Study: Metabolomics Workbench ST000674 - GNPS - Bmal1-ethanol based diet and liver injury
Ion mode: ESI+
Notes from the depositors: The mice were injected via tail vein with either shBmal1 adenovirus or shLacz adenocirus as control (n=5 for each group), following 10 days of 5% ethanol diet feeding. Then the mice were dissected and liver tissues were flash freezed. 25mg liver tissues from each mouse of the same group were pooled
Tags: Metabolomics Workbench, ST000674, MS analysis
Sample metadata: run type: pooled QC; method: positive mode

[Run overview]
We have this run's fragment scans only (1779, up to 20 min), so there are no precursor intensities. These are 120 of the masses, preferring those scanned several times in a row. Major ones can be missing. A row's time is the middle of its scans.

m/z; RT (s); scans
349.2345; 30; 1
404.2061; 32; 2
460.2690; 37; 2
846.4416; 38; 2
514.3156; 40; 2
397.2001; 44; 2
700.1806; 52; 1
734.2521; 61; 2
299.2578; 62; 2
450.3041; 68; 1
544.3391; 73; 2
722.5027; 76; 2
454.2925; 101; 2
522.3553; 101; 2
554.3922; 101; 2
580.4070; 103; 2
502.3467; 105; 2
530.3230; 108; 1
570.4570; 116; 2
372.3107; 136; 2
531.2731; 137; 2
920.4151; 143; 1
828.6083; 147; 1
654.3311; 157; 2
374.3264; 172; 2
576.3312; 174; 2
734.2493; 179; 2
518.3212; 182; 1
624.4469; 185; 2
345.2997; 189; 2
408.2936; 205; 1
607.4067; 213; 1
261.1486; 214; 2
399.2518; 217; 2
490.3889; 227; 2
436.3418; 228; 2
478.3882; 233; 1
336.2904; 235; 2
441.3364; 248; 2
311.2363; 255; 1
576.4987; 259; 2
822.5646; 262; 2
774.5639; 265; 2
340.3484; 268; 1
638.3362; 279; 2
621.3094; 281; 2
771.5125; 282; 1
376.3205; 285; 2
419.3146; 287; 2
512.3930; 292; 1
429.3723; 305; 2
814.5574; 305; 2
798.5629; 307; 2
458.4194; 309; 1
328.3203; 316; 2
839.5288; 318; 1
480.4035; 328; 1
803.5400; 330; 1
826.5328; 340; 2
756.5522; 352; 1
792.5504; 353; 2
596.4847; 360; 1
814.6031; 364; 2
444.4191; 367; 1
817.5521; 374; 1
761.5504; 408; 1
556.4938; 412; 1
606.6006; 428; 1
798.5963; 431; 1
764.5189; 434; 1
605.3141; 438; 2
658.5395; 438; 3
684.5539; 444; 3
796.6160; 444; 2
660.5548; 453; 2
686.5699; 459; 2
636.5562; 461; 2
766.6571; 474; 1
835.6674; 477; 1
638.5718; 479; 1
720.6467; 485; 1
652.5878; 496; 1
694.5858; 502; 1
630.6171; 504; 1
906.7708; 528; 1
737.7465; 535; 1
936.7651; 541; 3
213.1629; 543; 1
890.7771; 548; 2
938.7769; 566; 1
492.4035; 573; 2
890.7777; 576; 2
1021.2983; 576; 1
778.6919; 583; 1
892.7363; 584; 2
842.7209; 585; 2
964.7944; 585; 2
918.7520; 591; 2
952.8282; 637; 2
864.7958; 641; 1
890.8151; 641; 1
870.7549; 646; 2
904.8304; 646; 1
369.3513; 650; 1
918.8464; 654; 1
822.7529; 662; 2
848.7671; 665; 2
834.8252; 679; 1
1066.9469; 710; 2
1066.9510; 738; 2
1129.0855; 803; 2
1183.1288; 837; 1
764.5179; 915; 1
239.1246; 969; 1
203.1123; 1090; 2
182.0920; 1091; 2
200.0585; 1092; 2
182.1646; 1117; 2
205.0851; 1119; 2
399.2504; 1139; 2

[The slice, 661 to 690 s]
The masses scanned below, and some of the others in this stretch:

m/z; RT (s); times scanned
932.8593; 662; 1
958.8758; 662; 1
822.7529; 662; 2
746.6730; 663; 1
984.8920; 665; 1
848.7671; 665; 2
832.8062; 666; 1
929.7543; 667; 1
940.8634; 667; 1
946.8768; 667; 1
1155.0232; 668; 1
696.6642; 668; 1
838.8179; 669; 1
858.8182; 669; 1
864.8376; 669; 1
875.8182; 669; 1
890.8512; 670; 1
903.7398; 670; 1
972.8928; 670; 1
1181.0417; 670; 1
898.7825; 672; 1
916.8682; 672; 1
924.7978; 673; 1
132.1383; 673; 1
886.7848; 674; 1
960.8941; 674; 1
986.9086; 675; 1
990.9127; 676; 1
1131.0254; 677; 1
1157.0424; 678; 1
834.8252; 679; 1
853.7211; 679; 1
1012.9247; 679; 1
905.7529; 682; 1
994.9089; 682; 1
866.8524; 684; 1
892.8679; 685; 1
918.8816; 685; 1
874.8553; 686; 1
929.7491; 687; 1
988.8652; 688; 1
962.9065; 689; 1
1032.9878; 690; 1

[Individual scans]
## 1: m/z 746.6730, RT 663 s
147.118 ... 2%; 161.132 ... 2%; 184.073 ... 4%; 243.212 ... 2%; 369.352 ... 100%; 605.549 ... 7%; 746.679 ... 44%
Probably CE 24:4, C51H84O2, as [M+NH4]+.

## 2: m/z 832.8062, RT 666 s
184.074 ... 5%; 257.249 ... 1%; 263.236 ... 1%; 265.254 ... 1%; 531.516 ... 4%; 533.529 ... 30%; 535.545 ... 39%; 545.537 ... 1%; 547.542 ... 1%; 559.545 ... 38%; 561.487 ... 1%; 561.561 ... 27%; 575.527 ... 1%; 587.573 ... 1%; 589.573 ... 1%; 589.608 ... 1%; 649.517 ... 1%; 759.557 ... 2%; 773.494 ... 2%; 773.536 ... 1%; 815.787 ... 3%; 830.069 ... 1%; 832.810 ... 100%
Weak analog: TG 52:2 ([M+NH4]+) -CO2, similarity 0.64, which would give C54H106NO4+.

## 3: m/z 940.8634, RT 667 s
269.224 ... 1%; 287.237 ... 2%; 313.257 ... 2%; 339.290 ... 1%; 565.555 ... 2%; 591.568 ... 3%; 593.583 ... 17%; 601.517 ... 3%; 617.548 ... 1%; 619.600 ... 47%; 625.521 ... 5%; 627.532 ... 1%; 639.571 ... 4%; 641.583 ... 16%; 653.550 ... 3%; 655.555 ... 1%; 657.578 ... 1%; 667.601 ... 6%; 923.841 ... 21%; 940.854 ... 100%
Losses from the precursor: NH3 to 923.841. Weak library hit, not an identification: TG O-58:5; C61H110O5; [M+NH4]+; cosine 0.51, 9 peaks.

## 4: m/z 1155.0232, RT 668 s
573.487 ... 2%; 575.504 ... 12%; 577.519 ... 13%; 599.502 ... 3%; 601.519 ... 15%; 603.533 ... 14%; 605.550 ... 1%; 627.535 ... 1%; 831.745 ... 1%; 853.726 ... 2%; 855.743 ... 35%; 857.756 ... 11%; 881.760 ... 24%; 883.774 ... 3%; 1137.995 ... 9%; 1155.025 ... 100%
Ion C73H136NO8+, likely [M+NH4]+ of C73H132O8; structure open. Likely class: Glycerolipids.
Possible structures for C73H132O8 [M+NH4]+ (probability):
- 22% CCCCCC=CCC=CCCCCCCCC(=O)OCC(COC(=O)CCCCCCCC=CCC=CCCCCC)OC(=O)CCCCCCCC(CCCCCCCCC)OC(=O)CCCCCCCCCCCCCCC
- 18% CCCCCC=CCC=CCCCCCCCC(=O)OCC(COC(=O)CCCCCCCC=CCC=CCCCCC)OC(=O)CCCCCC(CCCCCCCCCCC)OC(=O)CCCCCCCCCCCCCCC
- 13% CCCCCC=CCC=CCCCCCCCC(=O)OCC(COC(=O)CCCCCCCC=CCC=CCCCCC)OC(=O)CCCC(CCCCCCCCCCCCC)OC(=O)CCCCCCCCCCCCCCC
- 47% something else

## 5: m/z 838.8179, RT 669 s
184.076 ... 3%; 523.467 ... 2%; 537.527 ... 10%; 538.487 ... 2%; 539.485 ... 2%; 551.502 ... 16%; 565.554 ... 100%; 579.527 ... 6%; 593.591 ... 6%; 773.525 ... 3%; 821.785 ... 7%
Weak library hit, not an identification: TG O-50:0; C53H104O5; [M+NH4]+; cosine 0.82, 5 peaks.

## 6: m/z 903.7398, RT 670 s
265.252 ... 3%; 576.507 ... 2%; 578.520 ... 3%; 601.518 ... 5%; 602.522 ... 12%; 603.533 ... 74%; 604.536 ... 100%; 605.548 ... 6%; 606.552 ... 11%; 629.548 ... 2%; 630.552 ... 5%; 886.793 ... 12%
Composition C57H100NaO6+; not identified further. This ion alone may not settle the call.

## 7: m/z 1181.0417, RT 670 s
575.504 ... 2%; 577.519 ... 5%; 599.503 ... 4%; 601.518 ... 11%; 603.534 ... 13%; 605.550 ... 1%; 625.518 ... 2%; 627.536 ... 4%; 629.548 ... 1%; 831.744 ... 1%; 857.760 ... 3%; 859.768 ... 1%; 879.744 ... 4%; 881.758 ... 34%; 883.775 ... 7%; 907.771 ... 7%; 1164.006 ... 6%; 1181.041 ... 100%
Tentative composition C75H138NO8+. Likely class: Glycerolipids.

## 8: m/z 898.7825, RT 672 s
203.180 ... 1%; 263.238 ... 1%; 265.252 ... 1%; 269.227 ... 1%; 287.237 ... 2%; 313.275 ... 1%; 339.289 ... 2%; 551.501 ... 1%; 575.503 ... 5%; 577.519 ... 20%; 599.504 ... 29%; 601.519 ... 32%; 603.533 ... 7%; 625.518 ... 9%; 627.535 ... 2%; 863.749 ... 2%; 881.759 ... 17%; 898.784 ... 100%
Assigned ions: 881.759 C57H101O6+, 601.519 C39H69O4+, 599.504 C39H67O4+, 577.519 C37H69O4+. [M+NH4]+ of TG 54:5, C57H100O6 (rule-based lipid annotation). Sum composition; the individual chains are not resolved.

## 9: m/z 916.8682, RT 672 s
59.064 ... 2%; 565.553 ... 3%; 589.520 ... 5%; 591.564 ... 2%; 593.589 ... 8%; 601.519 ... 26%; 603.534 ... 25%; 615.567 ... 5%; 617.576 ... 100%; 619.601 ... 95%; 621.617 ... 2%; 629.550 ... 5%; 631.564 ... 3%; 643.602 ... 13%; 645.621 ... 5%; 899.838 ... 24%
Tentative composition C59H114NO5+.

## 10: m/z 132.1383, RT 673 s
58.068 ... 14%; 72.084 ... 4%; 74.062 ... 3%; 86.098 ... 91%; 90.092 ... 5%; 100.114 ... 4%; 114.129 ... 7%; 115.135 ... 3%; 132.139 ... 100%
Composition C7H18NO+; not identified further. This scan alone may not settle the call. Much of the strong signal is not assigned to this ion.

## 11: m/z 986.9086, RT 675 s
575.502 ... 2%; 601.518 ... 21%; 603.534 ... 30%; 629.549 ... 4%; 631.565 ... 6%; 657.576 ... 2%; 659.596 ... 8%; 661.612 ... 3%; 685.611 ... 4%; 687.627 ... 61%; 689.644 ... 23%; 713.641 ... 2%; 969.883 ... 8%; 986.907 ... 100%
Assigned ions: 687.627 C45H83O4+, 603.534 C39H71O4+. Lipid: TG 60:3 (C63H116O6, [M+NH4]+). Only the total of carbons and double bonds is known.

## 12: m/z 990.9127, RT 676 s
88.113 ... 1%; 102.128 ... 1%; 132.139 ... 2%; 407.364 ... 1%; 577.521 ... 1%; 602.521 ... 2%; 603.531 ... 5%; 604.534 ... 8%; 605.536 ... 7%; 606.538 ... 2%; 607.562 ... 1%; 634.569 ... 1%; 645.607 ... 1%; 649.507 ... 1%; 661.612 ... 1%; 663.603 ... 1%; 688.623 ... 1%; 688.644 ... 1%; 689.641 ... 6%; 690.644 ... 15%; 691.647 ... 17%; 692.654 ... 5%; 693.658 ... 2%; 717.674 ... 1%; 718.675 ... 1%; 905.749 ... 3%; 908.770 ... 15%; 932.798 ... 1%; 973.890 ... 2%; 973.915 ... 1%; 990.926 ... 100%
Losses from the precursor: NH3 to 973.890. Small ions: 132.139 C7H18NO+, 102.128 C6H16N+.

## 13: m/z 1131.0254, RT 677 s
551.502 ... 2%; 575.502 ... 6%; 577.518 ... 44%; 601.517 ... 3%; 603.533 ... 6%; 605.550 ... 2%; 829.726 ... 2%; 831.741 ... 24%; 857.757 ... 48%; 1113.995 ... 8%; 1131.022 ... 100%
Peaks explained: 1113.995 C71H133O8+, 857.757 C55H101O6+, 831.741 C53H99O6+. Ion C71H136NO8+, likely [M+NH4]+ of C71H132O8; structure open. Likely class: Glycerolipids.

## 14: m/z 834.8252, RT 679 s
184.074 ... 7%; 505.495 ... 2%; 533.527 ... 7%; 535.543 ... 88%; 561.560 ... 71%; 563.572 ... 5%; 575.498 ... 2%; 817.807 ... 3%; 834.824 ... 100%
Tentative composition C54H108NO4+. Likely class: Fatty Acyls.

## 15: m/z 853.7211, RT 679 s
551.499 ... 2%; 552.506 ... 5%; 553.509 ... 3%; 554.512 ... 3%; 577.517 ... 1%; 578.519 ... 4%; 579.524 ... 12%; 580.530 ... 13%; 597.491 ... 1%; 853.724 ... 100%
Tentative composition C53H98NaO6+. This ion alone may not settle the call.

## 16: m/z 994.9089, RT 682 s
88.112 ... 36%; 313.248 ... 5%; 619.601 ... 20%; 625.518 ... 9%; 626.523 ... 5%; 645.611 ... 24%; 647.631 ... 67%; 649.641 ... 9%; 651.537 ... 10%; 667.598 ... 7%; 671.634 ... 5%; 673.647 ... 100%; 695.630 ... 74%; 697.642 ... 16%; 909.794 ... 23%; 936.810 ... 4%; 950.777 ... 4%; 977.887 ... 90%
Losses from the precursor: NH3 to 977.887. Small ions: 88.112 C5H14N+.

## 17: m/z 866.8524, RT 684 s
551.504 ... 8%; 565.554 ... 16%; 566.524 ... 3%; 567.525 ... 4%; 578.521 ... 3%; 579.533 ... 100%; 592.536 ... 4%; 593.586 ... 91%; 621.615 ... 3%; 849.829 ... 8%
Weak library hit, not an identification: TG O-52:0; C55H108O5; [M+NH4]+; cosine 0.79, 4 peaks.

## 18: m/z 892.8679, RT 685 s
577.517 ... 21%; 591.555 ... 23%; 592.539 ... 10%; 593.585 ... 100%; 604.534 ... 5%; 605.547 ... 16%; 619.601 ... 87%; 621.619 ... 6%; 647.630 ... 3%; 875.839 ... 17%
Fragment formulas: 875.839 C57H111O5+, 619.601 C41H79O3+, 593.585 C39H77O3+. Tentative composition C57H114NO5+.

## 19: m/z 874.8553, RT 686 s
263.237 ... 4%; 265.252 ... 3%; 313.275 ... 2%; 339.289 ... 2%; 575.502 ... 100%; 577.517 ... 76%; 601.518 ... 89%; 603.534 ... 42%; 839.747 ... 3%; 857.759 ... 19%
Tentative composition C57H112NO4+. This ion alone may not settle the call. Much of the strong signal is not assigned to this ion.

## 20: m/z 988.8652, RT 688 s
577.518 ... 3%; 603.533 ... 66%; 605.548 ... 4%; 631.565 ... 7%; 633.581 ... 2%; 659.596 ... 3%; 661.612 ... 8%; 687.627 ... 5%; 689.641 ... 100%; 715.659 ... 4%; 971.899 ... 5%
Tentative composition C65H114NO5+.

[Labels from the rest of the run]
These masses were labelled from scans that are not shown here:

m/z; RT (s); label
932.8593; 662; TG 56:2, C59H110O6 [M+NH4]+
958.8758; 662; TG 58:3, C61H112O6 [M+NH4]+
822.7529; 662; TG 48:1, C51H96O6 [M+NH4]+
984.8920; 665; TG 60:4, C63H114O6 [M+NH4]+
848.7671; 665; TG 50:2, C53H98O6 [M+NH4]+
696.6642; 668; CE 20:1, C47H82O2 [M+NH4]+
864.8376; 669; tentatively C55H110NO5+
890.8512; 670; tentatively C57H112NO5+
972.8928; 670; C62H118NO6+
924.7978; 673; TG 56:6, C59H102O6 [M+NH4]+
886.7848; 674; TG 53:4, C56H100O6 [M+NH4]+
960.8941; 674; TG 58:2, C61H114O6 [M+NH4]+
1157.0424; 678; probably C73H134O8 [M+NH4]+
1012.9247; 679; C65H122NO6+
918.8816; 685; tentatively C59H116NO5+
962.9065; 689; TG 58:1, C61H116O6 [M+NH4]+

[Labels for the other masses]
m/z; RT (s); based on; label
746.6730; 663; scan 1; likely CE 24:4, C51H84O2 [M+NH4]+
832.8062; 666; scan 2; unknown
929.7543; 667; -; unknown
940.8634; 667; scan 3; unknown
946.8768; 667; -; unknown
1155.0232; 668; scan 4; probably C73H132O8 [M+NH4]+
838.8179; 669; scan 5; unknown
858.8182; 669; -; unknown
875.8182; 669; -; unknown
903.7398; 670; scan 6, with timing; probably [M+Na]+ of the molecule that gives 898.7825 (TG 54:5)
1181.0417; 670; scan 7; tentatively C75H138NO8+
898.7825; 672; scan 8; TG 54:5, C57H100O6 [M+NH4]+
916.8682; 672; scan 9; tentatively C59H114NO5+
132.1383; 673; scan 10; probably C7H18NO+ (the spectrum may be mixed)
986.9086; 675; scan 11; TG 60:3, C63H116O6 [M+NH4]+
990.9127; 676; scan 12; unknown
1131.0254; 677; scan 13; probably C71H132O8 [M+NH4]+
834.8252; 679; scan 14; tentatively C54H108NO4+
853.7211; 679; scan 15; tentatively C53H98NaO6+
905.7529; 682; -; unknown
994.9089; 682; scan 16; unknown
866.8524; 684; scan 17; unknown
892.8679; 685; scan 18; tentatively C57H114NO5+
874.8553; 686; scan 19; tentatively C57H112NO4+ (the spectrum may be mixed)
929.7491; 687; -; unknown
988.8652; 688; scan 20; tentatively C65H114NO5+
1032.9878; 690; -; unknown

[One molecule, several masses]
- At 672 s, 2 masses probably come from one molecule, TG 54:5 (C57H100O6): 898.7825 [M+NH4]+ and 903.7398 [M+Na]+.